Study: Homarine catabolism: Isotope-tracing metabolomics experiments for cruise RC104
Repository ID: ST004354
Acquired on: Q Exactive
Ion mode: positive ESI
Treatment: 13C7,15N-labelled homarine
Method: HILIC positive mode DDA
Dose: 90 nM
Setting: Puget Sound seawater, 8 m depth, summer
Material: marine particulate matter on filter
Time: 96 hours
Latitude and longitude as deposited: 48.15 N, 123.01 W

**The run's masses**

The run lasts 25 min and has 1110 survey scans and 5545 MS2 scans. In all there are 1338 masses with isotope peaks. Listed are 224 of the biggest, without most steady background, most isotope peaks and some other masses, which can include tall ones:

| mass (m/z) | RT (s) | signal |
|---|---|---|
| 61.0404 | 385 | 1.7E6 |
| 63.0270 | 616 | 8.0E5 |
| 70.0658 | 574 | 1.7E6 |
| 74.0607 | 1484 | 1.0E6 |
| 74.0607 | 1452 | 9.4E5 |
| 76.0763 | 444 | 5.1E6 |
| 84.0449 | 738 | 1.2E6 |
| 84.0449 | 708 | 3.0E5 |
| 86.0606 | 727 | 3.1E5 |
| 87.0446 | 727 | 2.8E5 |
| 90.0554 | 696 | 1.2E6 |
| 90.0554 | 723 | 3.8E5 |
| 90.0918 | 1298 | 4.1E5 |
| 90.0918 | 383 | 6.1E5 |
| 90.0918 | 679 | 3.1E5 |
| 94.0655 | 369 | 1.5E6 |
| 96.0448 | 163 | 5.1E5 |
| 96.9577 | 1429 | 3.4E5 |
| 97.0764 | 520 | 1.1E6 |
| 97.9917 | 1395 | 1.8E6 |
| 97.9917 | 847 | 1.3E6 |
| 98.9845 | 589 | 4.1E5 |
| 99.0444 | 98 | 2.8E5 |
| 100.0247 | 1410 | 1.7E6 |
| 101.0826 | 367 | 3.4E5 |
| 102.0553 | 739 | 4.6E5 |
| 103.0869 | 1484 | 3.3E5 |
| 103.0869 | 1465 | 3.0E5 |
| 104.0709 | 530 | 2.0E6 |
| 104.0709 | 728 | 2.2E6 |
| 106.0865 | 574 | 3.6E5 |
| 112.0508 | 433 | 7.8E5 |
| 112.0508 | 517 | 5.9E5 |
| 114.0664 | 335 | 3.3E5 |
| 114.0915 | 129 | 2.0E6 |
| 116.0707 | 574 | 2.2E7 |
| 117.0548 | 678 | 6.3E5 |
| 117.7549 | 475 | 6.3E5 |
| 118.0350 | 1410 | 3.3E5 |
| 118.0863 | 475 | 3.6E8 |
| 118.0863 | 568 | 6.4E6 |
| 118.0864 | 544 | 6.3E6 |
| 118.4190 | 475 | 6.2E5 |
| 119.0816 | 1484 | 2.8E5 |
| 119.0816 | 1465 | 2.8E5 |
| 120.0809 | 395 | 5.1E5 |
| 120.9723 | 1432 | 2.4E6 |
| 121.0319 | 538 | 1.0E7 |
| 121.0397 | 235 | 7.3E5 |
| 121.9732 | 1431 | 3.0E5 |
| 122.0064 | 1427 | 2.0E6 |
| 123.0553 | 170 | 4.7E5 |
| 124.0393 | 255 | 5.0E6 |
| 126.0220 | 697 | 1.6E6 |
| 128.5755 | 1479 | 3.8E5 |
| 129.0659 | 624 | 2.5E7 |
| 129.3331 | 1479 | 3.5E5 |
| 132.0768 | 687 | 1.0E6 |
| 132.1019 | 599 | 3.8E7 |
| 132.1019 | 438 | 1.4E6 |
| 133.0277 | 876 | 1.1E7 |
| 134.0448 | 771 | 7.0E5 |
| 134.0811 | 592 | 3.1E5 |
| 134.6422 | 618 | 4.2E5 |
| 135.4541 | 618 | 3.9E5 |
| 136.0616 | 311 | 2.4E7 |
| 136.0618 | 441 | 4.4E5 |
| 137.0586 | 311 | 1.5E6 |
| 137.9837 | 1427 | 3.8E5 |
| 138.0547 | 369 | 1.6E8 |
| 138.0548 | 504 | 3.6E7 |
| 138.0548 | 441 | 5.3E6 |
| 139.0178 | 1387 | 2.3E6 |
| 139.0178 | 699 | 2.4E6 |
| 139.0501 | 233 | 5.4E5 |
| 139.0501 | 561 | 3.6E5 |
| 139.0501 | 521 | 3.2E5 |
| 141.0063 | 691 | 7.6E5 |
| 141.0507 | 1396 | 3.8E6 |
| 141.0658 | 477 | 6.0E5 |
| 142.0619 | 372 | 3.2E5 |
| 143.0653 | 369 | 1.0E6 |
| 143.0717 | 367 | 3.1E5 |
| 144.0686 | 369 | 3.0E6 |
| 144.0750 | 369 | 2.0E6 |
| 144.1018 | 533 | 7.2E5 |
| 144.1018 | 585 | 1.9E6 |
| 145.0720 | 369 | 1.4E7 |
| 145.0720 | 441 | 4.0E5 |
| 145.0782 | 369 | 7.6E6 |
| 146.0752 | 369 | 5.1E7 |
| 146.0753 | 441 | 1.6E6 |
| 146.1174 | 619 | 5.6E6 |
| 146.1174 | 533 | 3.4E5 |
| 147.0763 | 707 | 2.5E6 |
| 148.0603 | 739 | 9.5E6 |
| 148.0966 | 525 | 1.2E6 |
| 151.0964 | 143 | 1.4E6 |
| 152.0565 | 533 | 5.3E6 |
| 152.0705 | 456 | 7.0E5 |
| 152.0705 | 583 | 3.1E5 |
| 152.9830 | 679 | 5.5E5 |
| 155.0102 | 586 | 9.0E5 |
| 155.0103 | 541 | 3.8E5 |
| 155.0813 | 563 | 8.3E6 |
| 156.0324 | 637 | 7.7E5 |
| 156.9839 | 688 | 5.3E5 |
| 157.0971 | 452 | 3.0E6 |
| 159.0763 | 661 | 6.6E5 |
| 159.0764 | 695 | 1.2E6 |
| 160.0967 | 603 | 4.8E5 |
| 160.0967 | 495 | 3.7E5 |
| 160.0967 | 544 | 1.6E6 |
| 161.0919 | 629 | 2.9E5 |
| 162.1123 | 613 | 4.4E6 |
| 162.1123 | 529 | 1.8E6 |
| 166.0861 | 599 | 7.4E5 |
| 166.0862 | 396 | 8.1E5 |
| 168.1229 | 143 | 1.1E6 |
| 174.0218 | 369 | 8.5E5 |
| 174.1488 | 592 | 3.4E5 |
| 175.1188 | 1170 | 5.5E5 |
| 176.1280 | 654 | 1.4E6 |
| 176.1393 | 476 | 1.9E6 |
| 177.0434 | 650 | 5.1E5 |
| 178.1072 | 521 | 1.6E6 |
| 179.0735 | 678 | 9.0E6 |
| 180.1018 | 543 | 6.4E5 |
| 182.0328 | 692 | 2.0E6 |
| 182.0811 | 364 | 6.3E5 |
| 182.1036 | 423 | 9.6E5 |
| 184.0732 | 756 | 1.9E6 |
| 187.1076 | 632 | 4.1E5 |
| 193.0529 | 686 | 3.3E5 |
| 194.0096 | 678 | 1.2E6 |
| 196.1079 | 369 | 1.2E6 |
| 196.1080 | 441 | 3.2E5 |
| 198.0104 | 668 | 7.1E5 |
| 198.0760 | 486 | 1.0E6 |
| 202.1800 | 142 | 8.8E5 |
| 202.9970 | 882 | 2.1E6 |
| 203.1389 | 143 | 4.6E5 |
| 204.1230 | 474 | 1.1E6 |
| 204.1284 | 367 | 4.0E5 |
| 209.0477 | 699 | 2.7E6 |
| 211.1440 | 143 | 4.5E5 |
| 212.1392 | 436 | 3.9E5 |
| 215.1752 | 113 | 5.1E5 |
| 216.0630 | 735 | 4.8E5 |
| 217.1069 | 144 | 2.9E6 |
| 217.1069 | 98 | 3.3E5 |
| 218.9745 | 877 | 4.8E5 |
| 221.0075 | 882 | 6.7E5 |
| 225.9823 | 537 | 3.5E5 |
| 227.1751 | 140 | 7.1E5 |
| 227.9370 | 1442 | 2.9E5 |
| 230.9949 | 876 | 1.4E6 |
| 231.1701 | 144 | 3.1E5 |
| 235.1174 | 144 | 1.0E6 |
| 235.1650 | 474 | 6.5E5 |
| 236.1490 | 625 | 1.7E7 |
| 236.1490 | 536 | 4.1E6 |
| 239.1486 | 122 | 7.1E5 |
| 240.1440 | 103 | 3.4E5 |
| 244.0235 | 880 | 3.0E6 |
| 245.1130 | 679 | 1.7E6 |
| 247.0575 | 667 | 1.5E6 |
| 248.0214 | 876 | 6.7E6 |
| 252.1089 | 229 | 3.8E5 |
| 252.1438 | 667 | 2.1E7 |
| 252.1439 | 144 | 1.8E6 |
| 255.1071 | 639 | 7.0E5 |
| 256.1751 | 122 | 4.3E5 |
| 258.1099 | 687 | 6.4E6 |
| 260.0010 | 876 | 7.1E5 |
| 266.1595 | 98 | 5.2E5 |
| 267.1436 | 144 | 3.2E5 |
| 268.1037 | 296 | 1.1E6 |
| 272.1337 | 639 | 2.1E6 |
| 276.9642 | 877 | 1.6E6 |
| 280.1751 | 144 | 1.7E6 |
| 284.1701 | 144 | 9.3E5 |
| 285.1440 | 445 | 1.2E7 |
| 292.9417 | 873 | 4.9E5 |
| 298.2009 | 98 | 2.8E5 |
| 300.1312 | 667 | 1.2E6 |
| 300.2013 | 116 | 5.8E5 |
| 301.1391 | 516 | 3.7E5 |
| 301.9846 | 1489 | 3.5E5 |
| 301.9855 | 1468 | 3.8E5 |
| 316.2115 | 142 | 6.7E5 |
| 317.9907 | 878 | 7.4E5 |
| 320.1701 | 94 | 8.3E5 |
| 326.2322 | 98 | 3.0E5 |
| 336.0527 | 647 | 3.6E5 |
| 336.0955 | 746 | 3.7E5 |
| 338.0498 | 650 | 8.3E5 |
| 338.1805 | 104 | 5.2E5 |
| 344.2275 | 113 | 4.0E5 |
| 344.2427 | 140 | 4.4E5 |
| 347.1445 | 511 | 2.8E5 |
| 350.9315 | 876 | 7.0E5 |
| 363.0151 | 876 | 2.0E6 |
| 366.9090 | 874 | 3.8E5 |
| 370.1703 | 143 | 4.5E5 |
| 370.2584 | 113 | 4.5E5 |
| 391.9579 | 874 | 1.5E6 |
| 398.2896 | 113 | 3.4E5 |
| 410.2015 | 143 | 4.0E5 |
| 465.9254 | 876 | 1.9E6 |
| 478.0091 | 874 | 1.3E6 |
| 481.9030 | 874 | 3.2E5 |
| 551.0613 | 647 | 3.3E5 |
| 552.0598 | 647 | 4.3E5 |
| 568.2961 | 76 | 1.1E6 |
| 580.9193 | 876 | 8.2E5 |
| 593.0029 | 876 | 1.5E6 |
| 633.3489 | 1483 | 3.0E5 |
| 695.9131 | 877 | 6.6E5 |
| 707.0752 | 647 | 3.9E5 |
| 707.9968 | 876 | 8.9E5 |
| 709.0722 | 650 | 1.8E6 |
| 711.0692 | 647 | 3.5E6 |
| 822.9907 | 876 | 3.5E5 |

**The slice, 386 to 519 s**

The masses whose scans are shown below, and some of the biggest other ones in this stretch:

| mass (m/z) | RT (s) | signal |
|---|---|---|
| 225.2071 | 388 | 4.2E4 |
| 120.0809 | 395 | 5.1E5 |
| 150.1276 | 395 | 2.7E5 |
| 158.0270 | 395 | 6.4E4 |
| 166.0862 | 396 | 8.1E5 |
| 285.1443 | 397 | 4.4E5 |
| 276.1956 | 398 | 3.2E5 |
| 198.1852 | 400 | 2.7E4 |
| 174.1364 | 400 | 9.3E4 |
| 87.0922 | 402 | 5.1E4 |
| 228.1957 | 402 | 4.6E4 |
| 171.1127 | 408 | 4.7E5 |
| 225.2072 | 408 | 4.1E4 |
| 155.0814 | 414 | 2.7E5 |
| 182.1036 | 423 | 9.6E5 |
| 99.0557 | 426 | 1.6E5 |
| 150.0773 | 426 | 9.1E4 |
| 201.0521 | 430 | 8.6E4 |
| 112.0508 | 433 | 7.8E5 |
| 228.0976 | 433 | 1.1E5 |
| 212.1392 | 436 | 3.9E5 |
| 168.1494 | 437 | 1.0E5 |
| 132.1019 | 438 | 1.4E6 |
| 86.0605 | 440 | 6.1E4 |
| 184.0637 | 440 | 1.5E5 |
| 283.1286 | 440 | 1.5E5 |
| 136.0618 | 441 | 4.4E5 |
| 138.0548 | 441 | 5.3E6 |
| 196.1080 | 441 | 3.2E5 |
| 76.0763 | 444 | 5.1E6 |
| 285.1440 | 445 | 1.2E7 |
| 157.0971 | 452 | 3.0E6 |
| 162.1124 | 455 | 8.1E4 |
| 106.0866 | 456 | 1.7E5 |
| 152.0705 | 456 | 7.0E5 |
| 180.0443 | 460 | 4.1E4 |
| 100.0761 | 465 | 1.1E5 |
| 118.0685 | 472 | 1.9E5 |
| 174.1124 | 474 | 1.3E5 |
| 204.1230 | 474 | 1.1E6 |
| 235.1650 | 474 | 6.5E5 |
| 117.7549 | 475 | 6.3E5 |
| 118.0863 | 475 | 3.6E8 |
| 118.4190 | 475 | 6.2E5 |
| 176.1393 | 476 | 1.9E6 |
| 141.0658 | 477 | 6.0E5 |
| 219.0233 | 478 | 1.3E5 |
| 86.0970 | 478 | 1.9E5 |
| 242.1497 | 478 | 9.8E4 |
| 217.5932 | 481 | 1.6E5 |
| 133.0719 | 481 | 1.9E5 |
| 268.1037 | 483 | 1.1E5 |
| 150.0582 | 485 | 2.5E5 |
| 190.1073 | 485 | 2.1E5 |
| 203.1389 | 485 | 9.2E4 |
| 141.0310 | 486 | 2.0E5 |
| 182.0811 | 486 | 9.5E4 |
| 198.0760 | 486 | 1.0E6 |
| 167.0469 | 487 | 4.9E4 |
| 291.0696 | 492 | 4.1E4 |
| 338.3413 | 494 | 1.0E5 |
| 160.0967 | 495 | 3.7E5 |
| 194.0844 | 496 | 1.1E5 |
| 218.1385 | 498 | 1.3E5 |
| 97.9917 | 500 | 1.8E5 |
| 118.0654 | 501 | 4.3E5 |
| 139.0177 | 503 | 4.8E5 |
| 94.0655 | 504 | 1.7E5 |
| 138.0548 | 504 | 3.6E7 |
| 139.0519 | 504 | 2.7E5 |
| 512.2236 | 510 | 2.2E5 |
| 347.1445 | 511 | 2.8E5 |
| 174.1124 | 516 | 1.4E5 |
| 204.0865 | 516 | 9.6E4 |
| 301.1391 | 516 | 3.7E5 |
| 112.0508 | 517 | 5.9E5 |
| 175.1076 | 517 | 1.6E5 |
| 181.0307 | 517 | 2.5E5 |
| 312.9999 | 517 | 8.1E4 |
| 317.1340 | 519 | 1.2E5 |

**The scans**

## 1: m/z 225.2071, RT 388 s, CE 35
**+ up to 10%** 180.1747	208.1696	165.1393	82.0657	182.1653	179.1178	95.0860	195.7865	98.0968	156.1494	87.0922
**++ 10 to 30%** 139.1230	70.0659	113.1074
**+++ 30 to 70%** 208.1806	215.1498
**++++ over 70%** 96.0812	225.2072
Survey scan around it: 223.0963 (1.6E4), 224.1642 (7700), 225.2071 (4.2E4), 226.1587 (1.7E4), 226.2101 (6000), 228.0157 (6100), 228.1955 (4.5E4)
Likely formula C12H24N4 ([M+H]+, ion C12H25N4+). (p = 0.90).
Chance of each structure for C12H24N4 [M+H]+: CC1CC2NC(C)NC3NC(C)CC(N1)C23: 14% | 5,12-dimethyl-1,4,8,11-tetrazacyclotetradeca-4,11-diene, CC1=NCCNCCC(C)=NCCNCC1: 10% | CC1CC2NC(C)CC3NC(C)CC(N1)N32: 4% | other: 72%
Fragment ions: 70.0659 C4H8N+ (loss of C8H17N3) | 82.0657 C5H8N+ (loss of C7H17N3) | 87.0922 C4H11N2+ (loss of C8H14N2) | 95.0860 C7H11+ (loss of C5H14N4) | 96.0812 C6H10N+ (loss of C6H15N3) | 98.0968 C6H12N+ (loss of C6H13N3) | 113.1074 C6H13N2+ (loss of C6H12N2) | 139.1230 C8H15N2+ (loss of C4H10N2) | 156.1494 C8H18N3+ (loss of C4H7N) | 165.1393 C10H17N2+ (loss of C2H8N2) | 182.1653 C10H20N3+ (loss of C2H5N) | 208.1806 C12H22N3+ (loss of NH3) | 225.2072 precursor

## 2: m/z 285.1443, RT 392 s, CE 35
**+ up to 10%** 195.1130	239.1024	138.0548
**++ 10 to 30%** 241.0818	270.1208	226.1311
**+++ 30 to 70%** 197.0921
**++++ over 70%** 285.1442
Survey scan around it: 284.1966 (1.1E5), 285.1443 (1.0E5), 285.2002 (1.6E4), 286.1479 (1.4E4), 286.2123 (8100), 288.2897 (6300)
C13H20N2O5, seen as [M+H]+. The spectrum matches Palythene, CC=CNC1=C(OC)C(=NCC(=O)O)CC(O)(CO)C1 (MSI level 2). Alternative with the same formula: CCC=NC1=C(OC)C(=NCC(=O)O)CC(O)(CO)C1. Belongs to Organic acids and derivatives > Carboxylic acids and derivatives.
Fragment ions: 138.0548 C7H8NO2+ (loss of C6H13NO3) | 195.1130 C10H15N2O2+ (loss of C3H6O3) | 197.0921 C9H13N2O3+ (loss of C4H8O2) | 226.1311 C11H18N2O3+• | 239.1024 C11H15N2O4+ (loss of C2H6O) | 241.0818 C10H13N2O5+ (loss of C3H8) | 270.1208 C12H18N2O5+• | 285.1442 precursor

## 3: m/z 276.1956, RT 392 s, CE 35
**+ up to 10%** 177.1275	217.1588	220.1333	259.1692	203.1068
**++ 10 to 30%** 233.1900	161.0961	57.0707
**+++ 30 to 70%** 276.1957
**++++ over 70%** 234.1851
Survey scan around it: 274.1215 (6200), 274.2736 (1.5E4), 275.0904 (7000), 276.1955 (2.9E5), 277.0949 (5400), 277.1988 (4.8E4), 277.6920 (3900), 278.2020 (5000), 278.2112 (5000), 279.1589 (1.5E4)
Composition C17H26NO2+; not identified further. (p = 0.93).
Chance of each structure for C17H25NO2 [M+H]+: CC(C)(C)c1cc(C2CC(=O)N2)cc(C(C)(C)C)c1O (in silico): 10% | 3-(3,5-ditert-butyl-2-hydroxyphenyl)prop-2-enamide, CC(C)(C)c1cc(C=CC(N)=O)c(O)c(C(C)(C)C)c1: 3% | other: 87%
Fragment ions: 57.0707 C4H9+ | 161.0961 C11H13O+ (loss of C6H13NO) | 177.1275 C12H17O+ (loss of C5H9NO) | 203.1068 C13H15O2+ (loss of C4H11N) | 217.1588 C15H21O+ (loss of C2H5NO) | 220.1333 C13H18NO2+ (loss of C4H8) | 233.1900 C16H25O+ (loss of HNCO) | 234.1851 C15H24NO+ (loss of C2H2O) | 259.1692 C17H23O2+ (loss of NH3) | 276.1957 precursor

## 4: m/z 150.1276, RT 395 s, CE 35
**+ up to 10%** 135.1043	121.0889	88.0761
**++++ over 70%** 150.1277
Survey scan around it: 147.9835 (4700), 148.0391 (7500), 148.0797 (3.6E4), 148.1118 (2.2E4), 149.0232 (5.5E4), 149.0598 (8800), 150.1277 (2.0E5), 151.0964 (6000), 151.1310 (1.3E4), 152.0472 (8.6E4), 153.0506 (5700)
Composition C10H16N+; not identified further. (p = 1.00).
Fragment ions: 121.0889 C8H11N+• | 135.1043 C9H13N+• | 150.1277 precursor

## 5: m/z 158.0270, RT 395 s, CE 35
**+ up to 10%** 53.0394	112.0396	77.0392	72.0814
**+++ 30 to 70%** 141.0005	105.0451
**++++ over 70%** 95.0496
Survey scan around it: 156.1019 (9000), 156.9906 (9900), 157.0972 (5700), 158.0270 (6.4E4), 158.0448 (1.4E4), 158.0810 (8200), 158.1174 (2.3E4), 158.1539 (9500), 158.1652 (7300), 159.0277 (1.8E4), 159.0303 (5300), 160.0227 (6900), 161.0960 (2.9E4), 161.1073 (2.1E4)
Putatively Benzenesulfonamide (C6H7NO2S, [M+H]+): S(=N)(=O)(O)c1ccccc1.
Fragment ions: 53.0394 C4H5+ (loss of C2H3NO2S) | 77.0392 C6H5+ phenyl | 95.0496 C6H7O+ (loss of HNOS) | 141.0005 C6H5O2S+ (loss of NH3)

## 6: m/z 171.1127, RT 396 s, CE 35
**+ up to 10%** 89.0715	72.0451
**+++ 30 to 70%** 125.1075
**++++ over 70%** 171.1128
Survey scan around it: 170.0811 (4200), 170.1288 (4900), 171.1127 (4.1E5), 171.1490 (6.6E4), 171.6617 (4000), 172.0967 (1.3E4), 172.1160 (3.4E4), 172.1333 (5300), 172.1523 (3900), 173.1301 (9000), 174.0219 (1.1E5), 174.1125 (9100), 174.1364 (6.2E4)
Likely formula C8H14N2O2 ([M+H]+, ion C8H15N2O2+). (p = 0.85).
Fragment ions: 72.0451 C3H6NO+ (loss of C5H9NO) | 89.0715 C3H9N2O+ (loss of C5H6O) | 125.1075 C7H13N2+ (loss of CH2O2) | 171.1128 precursor

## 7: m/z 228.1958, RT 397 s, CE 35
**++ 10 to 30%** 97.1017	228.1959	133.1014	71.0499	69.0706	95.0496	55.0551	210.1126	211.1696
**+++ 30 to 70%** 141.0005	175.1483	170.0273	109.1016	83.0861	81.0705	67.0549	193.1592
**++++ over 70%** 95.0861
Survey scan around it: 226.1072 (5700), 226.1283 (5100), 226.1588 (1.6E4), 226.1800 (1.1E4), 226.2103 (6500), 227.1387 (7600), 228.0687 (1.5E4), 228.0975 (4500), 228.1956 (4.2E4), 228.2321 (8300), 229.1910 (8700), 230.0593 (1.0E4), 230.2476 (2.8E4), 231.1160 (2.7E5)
Composition C13H26NO2+; not identified further. (p = 1.00).
Fragment ions: 55.0551 C4H7+ (loss of C9H19NO2) | 67.0549 C5H7+ (loss of C8H19NO2) | 69.0706 C5H9+ (loss of C8H17NO2) | 71.0499 C4H7O+ (loss of C9H19NO) | 81.0705 C6H9+ (loss of C7H17NO2) | 83.0861 C6H11+ (loss of C7H15NO2) | 95.0496 C6H7O+ | 95.0861 C7H11+ (loss of C6H15NO2) | 97.1017 C7H13+ (loss of C6H13NO2) | 109.1016 C8H13+ (loss of C5H13NO2) | 133.1014 C10H13+ | 175.1483 C13H19+ (loss of 2 H2O + NH3) | 193.1592 C13H21O+ (loss of H2O + NH3) | 211.1696 C13H23O2+ (loss of NH3) | 228.1959 precursor

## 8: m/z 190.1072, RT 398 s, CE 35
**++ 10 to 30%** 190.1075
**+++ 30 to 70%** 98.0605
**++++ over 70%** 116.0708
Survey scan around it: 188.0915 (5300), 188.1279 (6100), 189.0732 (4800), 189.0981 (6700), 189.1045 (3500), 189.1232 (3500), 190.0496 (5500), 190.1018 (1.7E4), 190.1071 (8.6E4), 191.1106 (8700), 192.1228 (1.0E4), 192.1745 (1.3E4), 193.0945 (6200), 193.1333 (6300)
Composition C8H16NO4+; not identified further. (p = 1.00).
Fragment ions: 98.0605 C5H8NO+ (loss of C3H8O3) | 116.0708 C5H10NO2+ (loss of C3H6O2) | 190.1075 precursor

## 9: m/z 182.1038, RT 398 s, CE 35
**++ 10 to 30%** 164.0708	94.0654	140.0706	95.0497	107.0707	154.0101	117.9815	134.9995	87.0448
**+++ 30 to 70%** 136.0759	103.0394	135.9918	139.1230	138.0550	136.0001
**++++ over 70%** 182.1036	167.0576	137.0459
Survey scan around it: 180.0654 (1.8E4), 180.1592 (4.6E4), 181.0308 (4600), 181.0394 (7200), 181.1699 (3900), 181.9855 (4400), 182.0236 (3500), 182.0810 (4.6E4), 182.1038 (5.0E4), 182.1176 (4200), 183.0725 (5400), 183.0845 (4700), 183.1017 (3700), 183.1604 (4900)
Tentative composition C7H12N5O+. This scan alone may not settle the call. The spectrum may be mixed.

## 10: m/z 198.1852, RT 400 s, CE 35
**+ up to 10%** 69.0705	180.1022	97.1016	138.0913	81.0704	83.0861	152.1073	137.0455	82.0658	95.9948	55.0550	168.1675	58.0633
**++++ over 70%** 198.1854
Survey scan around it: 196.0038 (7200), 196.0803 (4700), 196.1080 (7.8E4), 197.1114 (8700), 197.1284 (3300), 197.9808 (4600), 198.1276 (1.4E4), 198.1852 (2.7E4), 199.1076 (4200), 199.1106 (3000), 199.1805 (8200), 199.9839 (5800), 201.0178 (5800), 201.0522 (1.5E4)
Composition C12H24NO+; not identified further. (p = 0.96).
Chance of each structure for C12H23NO [M+H]+: Azacyclotridecan-2-one, O=C1CCCCCCCCCCCN1: 13% | 4-(2,2,3-trimethylcyclopentyl)butanamide, CC1CCC(CCCC(N)=O)C1(C)C: 4% | other: 83%
Fragment ions: 55.0550 C4H7+ (loss of C8H17NO) | 69.0705 C5H9+ (loss of C7H15NO) | 81.0704 C6H9+ (loss of C6H15NO) | 82.0658 C5H8N+ (loss of C7H16O) | 83.0861 C6H11+ (loss of C6H13NO) | 97.1016 C7H13+ (loss of C5H11NO) | 198.1854 precursor

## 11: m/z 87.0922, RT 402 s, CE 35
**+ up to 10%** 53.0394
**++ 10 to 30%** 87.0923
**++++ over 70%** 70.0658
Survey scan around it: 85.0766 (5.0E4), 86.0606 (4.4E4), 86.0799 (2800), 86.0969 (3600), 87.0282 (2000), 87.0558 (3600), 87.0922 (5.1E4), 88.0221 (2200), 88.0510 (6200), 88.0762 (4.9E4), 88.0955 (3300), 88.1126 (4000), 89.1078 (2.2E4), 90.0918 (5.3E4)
Likely formula C4H10N2 ([M+H]+, ion C4H11N2+). (p = 0.87).
Fragment ions: 70.0658 C4H8N+ (loss of NH3) | 87.0923 precursor

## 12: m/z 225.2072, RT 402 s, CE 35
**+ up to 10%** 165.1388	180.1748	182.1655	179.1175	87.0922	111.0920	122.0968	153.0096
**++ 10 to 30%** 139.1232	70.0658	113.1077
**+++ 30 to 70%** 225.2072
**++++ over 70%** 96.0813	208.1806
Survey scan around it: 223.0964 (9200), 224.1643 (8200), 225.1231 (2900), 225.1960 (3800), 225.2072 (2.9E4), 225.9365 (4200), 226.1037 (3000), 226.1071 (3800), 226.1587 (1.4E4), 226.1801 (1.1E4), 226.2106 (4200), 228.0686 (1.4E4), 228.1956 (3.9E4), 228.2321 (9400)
Likely formula C12H24N4 ([M+H]+, ion C12H25N4+). (p = 0.91).
Chance of each structure for C12H24N4 [M+H]+: CC1CC2NC(C)NC3NC(C)CC(N1)C23: 14% | 5,12-dimethyl-1,4,8,11-tetrazacyclotetradeca-4,11-diene, CC1=NCCNCCC(C)=NCCNCC1: 10% | CC1CC2NC(C)CC3NC(C)CC(N1)N32: 4% | other: 72%
Fragment ions: 70.0658 C4H8N+ (loss of C8H17N3) | 87.0922 C4H11N2+ (loss of C8H14N2) | 96.0813 C6H10N+ (loss of C6H15N3) | 111.0920 C6H11N2+ (loss of C6H14N2) | 113.1077 C6H13N2+ (loss of C6H12N2) | 122.0968 C8H12N+ (loss of C4H13N3) | 139.1232 C8H15N2+ (loss of C4H10N2) | 165.1388 C10H17N2+ (loss of C2H8N2) | 182.1655 C10H20N3+ (loss of C2H5N) | 208.1806 C12H22N3+ (loss of NH3) | 225.2072 precursor

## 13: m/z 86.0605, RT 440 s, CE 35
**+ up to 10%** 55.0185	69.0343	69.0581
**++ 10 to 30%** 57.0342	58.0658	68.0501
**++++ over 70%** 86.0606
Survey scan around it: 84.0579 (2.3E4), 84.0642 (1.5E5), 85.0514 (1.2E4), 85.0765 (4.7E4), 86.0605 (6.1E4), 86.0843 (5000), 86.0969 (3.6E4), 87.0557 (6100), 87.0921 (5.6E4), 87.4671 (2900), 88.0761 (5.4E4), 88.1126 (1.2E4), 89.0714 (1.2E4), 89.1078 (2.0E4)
Likely formula C4H7NO ([M+H]+, ion C4H8NO+). (p = 0.89).
Chance of each structure for C4H7NO [M+H]+: Methacrylamide, C=C(C)C(N)=O: 10% | 2-(aminomethyl)prop-2-enal, C=C(C=O)CN: 4% | cyclopropanecarboxamide, NC(=O)C1CC1: 4% | 3-ethenyloxiran-2-amine, C=CC1OC1N: 4% | other: 78%
Fragment ions: 55.0185 C3H3O+ (loss of CH5N) | 57.0342 C3H5O+ (loss of CH3N) | 58.0658 C3H8N+ (loss of CO) | 68.0501 C4H6N+ (loss of H2O) | 69.0343 C4H5O+ (loss of NH3) | 86.0606 precursor

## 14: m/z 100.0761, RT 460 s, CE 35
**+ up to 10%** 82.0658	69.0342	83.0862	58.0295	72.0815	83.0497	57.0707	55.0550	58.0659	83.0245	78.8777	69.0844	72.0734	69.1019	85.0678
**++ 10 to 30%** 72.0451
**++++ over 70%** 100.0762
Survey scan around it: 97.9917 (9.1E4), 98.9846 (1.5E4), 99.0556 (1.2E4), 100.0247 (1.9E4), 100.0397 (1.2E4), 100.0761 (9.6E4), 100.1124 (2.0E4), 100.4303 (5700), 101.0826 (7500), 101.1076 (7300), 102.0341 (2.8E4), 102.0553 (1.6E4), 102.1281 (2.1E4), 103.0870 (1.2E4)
Likely formula C5H9NO ([M+H]+, ion C5H10NO+). (p = 0.87).
Chance of each structure for C5H9NO [M+H]+: Butyl isocyanate, CCCCN=C=O: 16% | 4-ethylazetidin-2-one, CCC1CC(=O)N1: 7% | other: 77%
Fragment ions: 55.0550 C4H7+ (loss of CH3NO) | 57.0707 C4H9+ (loss of HNCO) | 58.0295 C2H4NO+ (loss of C3H6) | 58.0659 C3H8N+ (loss of C2H2O) | 69.0342 C4H5O+ (loss of CH5N) | 72.0451 C3H6NO+ (loss of C2H4) | 72.0815 C4H10N+ (loss of CO) | 82.0658 C5H8N+ (loss of H2O) | 83.0497 C5H7O+ (loss of NH3) | 100.0762 precursor

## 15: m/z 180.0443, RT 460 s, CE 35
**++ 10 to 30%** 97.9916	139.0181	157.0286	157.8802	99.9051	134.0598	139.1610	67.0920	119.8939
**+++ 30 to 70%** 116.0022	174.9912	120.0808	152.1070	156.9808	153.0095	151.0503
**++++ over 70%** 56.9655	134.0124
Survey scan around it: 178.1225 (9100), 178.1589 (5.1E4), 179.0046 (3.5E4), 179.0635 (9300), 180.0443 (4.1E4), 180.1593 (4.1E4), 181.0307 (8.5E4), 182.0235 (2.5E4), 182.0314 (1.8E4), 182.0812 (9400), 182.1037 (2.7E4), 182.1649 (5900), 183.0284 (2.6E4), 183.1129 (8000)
Probably not a sample metabolite as such: calcium adduct ion, CaC6H10N3O+. This scan alone may not settle the call. (p = 0.76)

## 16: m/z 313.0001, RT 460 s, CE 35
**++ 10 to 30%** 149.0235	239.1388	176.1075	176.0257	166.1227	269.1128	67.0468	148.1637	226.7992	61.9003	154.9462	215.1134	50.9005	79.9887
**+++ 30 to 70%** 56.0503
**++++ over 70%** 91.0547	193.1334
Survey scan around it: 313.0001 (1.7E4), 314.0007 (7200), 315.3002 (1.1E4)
By mass alone: 91.0547 C7H7+.

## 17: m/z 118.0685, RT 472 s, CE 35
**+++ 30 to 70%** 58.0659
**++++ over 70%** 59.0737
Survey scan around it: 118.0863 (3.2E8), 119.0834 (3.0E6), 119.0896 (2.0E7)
Tentative composition C5H12NS+. (p = 0.59) The spectrum may be mixed.
Fragment ions: 58.0659 C3H8N+ (loss of C2H4S)

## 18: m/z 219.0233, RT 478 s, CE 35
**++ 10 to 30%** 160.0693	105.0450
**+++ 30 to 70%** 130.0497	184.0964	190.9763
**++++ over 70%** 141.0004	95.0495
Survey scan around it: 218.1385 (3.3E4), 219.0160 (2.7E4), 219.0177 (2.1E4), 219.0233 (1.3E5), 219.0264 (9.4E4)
By mass alone: 105.0450 C6H5N2+. The spectrum may be mixed.

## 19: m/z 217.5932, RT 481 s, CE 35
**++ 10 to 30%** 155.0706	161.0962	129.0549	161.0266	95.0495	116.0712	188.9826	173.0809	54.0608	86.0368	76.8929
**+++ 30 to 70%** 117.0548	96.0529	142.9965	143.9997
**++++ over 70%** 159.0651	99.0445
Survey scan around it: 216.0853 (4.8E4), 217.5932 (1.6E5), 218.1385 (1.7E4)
Unknown.

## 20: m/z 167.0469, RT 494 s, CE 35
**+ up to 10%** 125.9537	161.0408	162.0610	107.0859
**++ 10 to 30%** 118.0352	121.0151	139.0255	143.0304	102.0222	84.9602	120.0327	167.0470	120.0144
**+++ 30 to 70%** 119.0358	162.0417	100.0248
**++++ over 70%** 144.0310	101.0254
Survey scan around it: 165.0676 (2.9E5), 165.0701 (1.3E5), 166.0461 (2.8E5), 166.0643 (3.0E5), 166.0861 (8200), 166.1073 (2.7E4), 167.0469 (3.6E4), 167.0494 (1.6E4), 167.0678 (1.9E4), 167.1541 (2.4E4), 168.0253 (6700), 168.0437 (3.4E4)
Unknown. The spectrum may be mixed.

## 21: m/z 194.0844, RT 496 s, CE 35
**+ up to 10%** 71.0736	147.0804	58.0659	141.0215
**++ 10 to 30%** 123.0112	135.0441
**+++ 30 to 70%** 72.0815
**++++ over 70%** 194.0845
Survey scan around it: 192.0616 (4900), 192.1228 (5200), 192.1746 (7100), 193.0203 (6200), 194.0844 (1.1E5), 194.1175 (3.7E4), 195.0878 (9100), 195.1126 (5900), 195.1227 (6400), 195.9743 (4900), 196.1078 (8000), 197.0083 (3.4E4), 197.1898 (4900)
Tentative composition C7H16NO3S+. (p = 0.77).
Fragment ions: 58.0659 C3H8N+ (loss of C4H8O3S) | 72.0815 C4H10N+ (loss of C3H6O3S) | 123.0112 C3H7O3S+ (loss of C4H9N) | 194.0845 precursor

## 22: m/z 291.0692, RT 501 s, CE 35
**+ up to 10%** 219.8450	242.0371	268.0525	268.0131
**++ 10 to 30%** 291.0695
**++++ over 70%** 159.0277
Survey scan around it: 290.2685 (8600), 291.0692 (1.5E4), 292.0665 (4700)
Tentative composition C10H12N4NaO5+. Another ion of the same compound would help confirm this. (p = 0.65).
Fragment ions: 159.0277 C5H4N4NaO+ (loss of C5H8O4) | 291.0695 precursor

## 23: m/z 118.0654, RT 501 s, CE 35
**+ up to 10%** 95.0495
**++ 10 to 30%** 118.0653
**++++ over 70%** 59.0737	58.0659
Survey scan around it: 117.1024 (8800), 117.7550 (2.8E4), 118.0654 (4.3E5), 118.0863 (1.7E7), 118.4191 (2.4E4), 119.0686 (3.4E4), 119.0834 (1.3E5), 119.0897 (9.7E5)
Composition C8H8N+; not identified further. The spectrum may be mixed.

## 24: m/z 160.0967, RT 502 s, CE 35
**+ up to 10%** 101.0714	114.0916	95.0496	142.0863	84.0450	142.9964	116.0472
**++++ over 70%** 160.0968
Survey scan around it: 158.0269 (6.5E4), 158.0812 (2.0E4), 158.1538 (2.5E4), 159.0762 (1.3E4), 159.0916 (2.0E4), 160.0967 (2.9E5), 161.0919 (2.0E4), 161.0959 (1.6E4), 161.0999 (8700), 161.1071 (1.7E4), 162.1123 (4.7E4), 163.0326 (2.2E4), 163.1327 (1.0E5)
Likely formula C7H13NO3 ([M+H]+, ion C7H14NO3+). (p = 0.89).
Fragment ions: 84.0450 C4H6NO+ (loss of C3H8O2) | 95.0496 C6H7O+ | 114.0916 C6H12NO+ (loss of CH2O2) | 142.0863 C7H12NO2+ (loss of H2O) | 160.0968 precursor

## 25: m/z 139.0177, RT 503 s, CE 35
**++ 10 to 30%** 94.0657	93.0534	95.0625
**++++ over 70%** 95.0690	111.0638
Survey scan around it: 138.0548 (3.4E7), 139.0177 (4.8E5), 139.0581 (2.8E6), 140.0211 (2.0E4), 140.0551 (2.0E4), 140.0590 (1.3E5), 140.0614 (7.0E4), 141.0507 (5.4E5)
Reads as inorganic or metal-containing ion. This scan alone may not settle the call. (p = 0.78) The spectrum may be mixed.

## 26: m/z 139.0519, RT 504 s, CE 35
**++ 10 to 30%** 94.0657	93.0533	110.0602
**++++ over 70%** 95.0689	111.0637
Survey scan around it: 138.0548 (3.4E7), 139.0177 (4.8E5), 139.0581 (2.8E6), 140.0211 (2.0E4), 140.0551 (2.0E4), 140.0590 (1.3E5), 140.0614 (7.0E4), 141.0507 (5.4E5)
Unassigned. The spectrum may be mixed.

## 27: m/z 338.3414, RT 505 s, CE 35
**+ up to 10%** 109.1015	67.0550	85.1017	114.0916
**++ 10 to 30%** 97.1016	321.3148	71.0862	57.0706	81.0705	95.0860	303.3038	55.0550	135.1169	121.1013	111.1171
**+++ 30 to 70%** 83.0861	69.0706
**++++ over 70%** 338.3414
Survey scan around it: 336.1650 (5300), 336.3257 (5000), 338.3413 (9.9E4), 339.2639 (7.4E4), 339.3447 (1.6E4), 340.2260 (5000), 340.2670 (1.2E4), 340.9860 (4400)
Likely the lipid FA 22:1 amide (C22H43NO, [M+H]+). (p = 0.85).
Fragment ions: 55.0550 C4H7+ | 57.0706 C4H9+ | 67.0550 C5H7+ | 69.0706 C5H9+ | 71.0862 C5H11+ | 81.0705 C6H9+ | 83.0861 C6H11+ | 85.1017 C6H13+ | 95.0860 C7H11+ | 97.1016 C7H13+ | 109.1015 C8H13+ | 111.1171 C8H15+ | 114.0916 C6H12NO+ | 121.1013 C9H13+ | 135.1169 C10H15+ | 338.3414 precursor

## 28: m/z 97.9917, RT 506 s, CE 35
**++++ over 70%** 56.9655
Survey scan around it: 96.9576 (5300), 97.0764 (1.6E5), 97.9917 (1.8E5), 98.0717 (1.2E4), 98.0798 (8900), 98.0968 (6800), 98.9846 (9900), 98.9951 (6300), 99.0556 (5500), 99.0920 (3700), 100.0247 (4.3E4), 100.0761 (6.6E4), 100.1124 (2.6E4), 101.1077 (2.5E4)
Reads as inorganic or metal-containing ion. This scan alone may not settle the call. (p = 0.78)

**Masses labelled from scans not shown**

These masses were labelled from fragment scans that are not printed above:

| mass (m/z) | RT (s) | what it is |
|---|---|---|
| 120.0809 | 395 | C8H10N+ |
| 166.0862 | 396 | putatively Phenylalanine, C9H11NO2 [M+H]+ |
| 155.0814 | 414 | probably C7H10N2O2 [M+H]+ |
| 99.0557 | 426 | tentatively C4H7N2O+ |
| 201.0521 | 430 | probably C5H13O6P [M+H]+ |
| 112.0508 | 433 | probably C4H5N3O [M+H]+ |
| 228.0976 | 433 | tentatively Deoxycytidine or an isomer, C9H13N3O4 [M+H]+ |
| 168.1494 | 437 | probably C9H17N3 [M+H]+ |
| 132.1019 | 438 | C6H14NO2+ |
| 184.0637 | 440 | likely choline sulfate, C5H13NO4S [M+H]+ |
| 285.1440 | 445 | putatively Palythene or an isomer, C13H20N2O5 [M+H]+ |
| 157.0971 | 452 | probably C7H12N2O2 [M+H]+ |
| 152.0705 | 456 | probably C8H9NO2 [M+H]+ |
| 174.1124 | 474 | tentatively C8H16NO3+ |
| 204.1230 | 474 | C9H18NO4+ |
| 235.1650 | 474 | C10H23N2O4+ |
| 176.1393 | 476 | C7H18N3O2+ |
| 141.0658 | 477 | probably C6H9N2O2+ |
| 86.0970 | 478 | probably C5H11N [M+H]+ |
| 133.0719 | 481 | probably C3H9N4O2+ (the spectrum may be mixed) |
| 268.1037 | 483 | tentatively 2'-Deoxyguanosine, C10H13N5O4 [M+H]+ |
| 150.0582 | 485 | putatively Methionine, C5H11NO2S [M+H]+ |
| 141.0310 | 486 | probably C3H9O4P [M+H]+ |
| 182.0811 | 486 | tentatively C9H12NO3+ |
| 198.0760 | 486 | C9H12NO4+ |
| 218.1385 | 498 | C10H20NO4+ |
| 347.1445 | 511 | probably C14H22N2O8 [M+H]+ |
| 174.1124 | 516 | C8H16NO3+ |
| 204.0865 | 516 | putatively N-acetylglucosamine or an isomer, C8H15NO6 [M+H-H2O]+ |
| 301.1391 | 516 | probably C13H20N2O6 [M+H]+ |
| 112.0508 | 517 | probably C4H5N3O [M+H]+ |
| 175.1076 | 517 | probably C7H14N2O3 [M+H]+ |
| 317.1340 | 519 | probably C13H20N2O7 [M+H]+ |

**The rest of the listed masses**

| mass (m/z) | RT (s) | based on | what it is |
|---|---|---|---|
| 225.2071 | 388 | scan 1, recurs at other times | probably C12H24N4 [M+H]+ (perhaps background, or a peak's tail) |
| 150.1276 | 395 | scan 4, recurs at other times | C10H16N+ (perhaps background, or a peak's tail) |
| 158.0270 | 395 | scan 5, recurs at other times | putatively Benzenesulfonamide, C6H7NO2S [M+H]+ (perhaps background, or a peak's tail) |
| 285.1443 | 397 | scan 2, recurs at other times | putatively Palythene or an isomer, C13H20N2O5 [M+H]+ (perhaps background, or a peak's tail) |
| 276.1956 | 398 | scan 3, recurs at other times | C17H26NO2+ (perhaps background, or a peak's tail) |
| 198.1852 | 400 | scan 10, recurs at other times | C12H24NO+ (perhaps background, or a peak's tail) |
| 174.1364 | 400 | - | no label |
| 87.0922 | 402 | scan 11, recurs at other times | probably C4H10N2 [M+H]+ (perhaps background, or a peak's tail) |
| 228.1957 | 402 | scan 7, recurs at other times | C13H26NO2+ (perhaps background, or a peak's tail) |
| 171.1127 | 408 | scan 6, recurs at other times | probably C8H14N2O2 [M+H]+ (perhaps background, or a peak's tail) |
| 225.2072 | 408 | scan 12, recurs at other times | probably C12H24N4 [M+H]+ (perhaps background, or a peak's tail) |
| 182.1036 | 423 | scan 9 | tentatively C7H12N5O+ (the spectrum may be mixed) |
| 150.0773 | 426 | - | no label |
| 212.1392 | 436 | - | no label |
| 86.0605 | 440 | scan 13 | probably C4H7NO [M+H]+ |
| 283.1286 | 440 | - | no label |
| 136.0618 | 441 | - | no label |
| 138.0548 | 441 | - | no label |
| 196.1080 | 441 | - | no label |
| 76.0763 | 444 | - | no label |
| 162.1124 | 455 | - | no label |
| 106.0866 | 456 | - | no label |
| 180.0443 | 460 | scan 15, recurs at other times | probably a calcium adduct ion (perhaps background, or a peak's tail) |
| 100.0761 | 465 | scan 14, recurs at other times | probably C5H9NO [M+H]+ (perhaps background, or a peak's tail) |
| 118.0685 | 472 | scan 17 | tentatively C5H12NS+ (the spectrum may be mixed) |
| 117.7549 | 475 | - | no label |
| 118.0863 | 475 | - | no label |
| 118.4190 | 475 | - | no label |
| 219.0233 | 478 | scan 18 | no label |
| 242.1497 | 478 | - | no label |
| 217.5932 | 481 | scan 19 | no label |
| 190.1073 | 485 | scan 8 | C8H16NO4+ |
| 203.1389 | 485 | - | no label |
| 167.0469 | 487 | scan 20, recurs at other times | no label (perhaps background, or a peak's tail) |
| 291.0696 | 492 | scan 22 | tentatively C10H12N4NaO5+ |
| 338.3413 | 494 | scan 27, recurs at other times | likely FA 22:1 amide, C22H43NO [M+H]+, usually a lab contaminant (perhaps background, or a peak's tail) |
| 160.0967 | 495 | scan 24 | probably C7H13NO3 [M+H]+ |
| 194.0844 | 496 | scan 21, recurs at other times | tentatively C7H16NO3S+ (perhaps background, or a peak's tail) |
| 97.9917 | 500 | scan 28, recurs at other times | probably an inorganic or metal-containing ion (perhaps background, or a peak's tail) |
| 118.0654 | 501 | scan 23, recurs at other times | probably C8H8N+ (the spectrum may be mixed) (perhaps background, or a peak's tail) |
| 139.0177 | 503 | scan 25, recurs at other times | probably an inorganic or metal-containing ion (perhaps background, or a peak's tail) |
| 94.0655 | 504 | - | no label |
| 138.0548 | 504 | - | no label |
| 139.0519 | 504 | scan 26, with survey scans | probably an isotope peak of 138.0548 |
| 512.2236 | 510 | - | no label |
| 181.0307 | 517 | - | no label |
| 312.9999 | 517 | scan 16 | no label |